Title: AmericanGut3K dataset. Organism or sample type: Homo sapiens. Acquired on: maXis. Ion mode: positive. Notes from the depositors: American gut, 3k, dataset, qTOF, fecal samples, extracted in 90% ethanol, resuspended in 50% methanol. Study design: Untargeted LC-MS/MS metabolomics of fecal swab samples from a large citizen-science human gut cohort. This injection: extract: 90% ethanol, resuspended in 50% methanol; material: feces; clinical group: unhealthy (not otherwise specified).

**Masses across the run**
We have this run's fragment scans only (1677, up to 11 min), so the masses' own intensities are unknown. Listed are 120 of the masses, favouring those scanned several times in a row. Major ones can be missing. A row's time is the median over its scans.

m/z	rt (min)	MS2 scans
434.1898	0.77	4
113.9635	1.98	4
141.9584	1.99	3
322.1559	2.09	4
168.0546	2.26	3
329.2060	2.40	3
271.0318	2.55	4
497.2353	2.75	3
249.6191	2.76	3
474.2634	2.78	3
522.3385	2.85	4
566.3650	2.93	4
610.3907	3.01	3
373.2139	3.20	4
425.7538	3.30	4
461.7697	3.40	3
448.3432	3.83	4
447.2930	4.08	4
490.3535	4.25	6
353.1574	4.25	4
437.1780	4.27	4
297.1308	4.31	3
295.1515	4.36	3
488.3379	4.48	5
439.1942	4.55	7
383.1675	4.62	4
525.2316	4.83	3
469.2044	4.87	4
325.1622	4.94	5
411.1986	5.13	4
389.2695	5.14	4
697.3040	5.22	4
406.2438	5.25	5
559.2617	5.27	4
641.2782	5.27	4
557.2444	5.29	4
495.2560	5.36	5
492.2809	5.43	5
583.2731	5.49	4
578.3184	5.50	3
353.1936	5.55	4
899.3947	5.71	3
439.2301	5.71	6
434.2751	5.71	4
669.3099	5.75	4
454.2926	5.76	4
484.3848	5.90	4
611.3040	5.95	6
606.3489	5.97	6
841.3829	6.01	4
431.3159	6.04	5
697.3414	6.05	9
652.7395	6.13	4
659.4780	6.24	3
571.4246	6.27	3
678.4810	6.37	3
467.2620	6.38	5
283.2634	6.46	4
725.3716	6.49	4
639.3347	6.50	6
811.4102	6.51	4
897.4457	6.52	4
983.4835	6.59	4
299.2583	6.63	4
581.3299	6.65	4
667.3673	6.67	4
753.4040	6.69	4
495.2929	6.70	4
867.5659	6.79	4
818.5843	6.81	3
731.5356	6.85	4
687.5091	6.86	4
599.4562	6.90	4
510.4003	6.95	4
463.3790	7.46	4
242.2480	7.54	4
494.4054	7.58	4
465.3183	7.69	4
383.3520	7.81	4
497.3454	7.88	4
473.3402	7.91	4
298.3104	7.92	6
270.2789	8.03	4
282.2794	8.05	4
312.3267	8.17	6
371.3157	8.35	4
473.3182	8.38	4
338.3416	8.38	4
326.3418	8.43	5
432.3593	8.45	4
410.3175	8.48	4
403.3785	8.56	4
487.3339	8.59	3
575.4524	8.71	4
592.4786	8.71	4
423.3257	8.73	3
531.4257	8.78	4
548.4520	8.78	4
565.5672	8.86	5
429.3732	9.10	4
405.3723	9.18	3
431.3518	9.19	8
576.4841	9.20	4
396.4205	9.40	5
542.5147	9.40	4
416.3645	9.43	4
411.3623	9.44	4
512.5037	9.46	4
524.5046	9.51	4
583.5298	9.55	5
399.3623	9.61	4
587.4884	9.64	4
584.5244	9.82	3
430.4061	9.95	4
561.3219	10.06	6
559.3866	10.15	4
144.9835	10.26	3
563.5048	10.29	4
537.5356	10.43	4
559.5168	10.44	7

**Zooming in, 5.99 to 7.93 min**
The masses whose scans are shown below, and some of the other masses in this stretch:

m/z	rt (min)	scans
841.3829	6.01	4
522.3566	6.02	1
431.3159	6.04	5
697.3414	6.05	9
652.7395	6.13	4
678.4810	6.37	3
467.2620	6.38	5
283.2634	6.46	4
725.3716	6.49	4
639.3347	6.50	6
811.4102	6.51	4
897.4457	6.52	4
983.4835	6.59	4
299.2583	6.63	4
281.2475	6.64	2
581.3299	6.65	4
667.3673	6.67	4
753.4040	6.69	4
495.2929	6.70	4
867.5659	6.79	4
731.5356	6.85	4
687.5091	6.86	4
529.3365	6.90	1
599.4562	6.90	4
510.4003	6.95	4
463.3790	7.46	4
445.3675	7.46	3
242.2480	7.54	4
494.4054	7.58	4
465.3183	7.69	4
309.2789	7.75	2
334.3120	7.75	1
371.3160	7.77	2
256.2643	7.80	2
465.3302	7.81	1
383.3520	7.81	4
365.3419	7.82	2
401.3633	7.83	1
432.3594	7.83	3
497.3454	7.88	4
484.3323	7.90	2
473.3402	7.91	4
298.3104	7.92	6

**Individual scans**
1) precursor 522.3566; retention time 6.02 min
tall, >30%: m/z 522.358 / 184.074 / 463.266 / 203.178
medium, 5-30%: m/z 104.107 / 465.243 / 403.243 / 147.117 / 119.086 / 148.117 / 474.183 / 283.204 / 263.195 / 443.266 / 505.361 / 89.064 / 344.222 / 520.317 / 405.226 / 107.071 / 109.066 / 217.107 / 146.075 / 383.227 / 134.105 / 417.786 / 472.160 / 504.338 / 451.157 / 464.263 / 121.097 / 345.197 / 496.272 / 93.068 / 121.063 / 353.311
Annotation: Lipid: LPC 18:1 (C26H52NO7P, [M+H]+).
Annotated peaks: m/z 522.358 C26H53NO7P+ precursor; m/z 203.178 C15H23+; m/z 147.117 C11H15+; m/z 119.086 C9H11+; m/z 104.107 C5H14NO+

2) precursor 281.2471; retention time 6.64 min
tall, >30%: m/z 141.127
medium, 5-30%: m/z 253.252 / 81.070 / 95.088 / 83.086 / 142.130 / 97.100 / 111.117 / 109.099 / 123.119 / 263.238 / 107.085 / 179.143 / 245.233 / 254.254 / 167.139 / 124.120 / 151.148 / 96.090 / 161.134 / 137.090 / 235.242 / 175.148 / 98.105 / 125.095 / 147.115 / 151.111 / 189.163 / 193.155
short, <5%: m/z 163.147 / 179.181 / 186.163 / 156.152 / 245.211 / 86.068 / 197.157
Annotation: Composition C18H33O2+; not identified further.
Annotated peaks: m/z 263.238 C18H31O+ (loss of H2O); m/z 253.252 C17H33O+ (loss of CO); m/z 235.242 C17H31+ (loss of CH2O2); m/z 179.143 C12H19O+; m/z 151.148 C11H19+; m/z 151.111 C10H15O+; m/z 141.127 C9H17O+; m/z 111.117 C8H15+; m/z 107.085 C8H11+; m/z 97.100 C7H13+; m/z 83.086 C6H11+; m/z 81.070 C6H9+

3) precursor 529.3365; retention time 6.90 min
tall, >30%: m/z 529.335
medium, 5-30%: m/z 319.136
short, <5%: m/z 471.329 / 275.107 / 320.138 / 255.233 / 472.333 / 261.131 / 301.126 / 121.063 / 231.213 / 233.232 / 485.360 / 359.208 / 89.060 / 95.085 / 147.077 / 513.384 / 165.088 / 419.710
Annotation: Ion C26H50NaO9+, likely [M+Na]+ of C26H50O9; structure open.
Annotated peaks: m/z 529.335 C26H50NaO9+ precursor; m/z 301.126 C12H22NaO7+; m/z 255.233 C16H31O2+; m/z 165.088 C8H14NaO2+; m/z 147.077 C8H12NaO+; m/z 95.085 C7H11+; m/z 89.060 C4H9O2+
Candidates for C26H50O9 [M+Na]+, with the chance of each: CCCCCCCCCCCCCC(=O)OCCOCCOCCOCCOCCOCC(=O)O (in silico) (21%); something else (79%)

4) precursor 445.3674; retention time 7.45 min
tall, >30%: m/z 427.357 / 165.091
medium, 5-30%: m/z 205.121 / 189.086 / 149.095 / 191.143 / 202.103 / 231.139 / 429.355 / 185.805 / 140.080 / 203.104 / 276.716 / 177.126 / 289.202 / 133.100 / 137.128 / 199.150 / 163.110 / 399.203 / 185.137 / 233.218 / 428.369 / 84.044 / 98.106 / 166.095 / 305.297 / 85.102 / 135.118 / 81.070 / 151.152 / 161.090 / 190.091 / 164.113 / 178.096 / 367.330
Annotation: Composition C29H49O3+; not identified further.
Annotated peaks: m/z 427.357 C29H47O2+ (loss of H2O); m/z 205.121 C13H17O2+; m/z 191.143 C13H19O+; m/z 177.126 C12H17O+; m/z 165.091 C10H13O2+; m/z 149.095 C10H13O+; m/z 81.070 C6H9+

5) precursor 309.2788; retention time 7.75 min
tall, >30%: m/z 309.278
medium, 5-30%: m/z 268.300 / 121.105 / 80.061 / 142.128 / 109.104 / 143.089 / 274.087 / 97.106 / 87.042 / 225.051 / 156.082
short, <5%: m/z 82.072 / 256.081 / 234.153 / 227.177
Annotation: Composition C20H37O2+; not identified further. A better scan would help confirm this.

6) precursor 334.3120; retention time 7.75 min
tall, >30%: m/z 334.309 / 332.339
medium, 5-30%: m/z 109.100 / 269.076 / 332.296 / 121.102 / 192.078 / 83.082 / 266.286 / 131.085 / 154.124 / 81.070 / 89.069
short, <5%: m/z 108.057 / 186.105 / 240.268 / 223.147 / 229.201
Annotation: Composition C22H40NO+; not identified further. A better scan would help confirm this.

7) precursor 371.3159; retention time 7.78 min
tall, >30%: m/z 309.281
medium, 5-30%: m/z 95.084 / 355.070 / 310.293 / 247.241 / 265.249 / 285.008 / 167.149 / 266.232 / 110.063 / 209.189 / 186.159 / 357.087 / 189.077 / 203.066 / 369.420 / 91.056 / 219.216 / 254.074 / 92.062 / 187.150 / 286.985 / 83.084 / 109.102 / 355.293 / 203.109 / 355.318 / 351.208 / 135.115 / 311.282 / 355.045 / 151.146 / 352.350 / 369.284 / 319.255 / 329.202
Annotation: Composition C22H43O4+; not identified further. Some main peaks are unassigned, so the spectrum may be mixed.

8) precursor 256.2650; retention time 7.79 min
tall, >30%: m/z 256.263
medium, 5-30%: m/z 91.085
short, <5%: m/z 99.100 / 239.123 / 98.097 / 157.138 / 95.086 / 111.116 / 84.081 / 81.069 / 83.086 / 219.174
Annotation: Composition C16H34NO+; not identified further. A better scan would help confirm this.

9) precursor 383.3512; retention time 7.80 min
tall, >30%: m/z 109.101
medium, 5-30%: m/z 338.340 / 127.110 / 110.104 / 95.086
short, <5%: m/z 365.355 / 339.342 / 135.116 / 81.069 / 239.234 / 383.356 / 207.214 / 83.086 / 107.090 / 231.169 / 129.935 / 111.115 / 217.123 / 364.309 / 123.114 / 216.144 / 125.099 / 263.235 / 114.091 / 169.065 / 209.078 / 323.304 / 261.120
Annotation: Ion C24H47O3+, likely [M+H]+ of C24H46O3; structure open.
Annotated peaks: m/z 135.116 C10H15+; m/z 127.110 C8H15O+; m/z 109.101 C8H13+; m/z 95.086 C7H11+

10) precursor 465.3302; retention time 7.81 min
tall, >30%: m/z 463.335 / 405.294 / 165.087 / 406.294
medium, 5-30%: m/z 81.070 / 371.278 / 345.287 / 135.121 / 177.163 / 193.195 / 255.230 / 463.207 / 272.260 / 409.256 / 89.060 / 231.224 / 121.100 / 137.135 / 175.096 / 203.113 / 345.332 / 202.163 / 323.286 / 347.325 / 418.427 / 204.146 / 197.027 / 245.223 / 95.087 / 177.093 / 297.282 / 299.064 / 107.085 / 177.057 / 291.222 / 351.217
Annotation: Ion formula probably C29H46NaO3+. Another ion of the same compound would help confirm this.

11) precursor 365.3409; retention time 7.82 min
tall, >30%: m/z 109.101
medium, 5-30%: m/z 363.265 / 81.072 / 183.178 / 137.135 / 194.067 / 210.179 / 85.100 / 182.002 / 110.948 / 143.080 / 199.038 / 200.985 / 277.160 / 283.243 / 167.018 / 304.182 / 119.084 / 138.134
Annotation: Ion formula probably C24H45O2+.
Annotated peaks: m/z 119.084 C9H11+; m/z 109.101 C8H13+

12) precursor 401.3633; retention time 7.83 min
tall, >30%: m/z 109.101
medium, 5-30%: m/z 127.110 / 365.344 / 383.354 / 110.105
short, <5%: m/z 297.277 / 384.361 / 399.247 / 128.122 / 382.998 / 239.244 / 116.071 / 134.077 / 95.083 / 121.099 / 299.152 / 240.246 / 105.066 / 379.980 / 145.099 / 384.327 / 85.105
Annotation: Composition C24H49O4+; not identified further. Another ion of the same compound would help confirm this.
Annotated peaks: m/z 297.277 C19H37O2+; m/z 109.101 C8H13+

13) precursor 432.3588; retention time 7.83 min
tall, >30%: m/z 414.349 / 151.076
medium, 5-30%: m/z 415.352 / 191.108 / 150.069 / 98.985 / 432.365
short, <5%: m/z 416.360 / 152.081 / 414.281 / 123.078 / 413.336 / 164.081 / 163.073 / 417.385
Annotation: Ion formula probably C26H46N3O2+. A better scan would help confirm this.

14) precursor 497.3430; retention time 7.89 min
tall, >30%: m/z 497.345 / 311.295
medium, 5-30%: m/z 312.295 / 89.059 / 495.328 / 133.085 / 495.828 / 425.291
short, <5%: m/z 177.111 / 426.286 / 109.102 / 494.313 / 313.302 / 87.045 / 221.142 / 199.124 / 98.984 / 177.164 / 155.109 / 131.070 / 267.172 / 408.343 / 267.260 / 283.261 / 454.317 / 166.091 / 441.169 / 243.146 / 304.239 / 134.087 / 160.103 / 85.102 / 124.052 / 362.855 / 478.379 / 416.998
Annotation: Ion formula probably C26H50NaO7+.
Annotated peaks: m/z 497.345 C26H50NaO7+ precursor; m/z 311.295 C20H39O2+; m/z 109.102 C8H13+; m/z 87.045 C4H7O2+

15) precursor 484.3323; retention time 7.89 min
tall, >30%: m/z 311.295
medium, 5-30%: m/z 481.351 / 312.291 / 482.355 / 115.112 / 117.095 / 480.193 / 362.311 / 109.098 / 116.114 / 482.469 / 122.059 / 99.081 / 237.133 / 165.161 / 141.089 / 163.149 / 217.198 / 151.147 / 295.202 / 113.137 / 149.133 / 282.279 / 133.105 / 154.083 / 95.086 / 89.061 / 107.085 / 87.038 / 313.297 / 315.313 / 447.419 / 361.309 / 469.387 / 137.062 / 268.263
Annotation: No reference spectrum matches. No confident formula. Low-mass fragments fit 151.147 C11H19+, 149.133 C11H17+, 115.112 C7H15O+, 107.085 C8H11+, 99.081 C6H11O+, 95.086 C7H11+.

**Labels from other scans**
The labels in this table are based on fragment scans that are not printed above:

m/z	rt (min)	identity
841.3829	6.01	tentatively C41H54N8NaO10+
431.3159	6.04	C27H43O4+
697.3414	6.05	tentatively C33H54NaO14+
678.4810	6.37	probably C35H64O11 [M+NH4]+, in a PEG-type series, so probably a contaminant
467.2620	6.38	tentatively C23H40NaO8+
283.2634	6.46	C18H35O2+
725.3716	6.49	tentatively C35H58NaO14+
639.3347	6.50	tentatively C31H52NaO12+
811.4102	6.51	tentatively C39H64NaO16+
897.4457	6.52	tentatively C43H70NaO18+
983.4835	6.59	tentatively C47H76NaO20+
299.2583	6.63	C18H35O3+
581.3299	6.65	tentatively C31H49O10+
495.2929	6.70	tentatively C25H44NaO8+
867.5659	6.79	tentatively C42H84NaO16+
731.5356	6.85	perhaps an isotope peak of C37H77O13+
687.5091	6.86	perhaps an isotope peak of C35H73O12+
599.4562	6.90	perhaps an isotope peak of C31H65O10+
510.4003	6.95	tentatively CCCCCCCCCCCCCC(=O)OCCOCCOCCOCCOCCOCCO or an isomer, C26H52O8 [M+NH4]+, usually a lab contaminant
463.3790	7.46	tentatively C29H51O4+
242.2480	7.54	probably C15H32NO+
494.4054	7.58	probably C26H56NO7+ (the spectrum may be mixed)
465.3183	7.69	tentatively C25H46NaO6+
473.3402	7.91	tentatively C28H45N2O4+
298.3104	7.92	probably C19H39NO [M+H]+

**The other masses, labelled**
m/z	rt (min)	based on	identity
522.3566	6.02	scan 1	LPC 18:1, C26H52NO7P [M+H]+
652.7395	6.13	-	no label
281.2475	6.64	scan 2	C18H33O2+
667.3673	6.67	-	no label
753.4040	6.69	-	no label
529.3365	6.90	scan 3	probably C26H50O9 [M+Na]+
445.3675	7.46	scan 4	C29H49O3+
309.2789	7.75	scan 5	probably C20H37O2+
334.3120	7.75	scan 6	probably C22H40NO+
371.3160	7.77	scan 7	probably C22H43O4+ (the spectrum may be mixed)
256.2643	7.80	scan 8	probably C16H34NO+
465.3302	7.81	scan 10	tentatively C29H46NaO3+
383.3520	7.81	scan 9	probably C24H46O3 [M+H]+
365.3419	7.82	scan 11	tentatively C24H45O2+
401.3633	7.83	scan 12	probably C24H49O4+
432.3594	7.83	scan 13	tentatively C26H46N3O2+
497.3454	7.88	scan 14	tentatively C26H50NaO7+
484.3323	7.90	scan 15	no label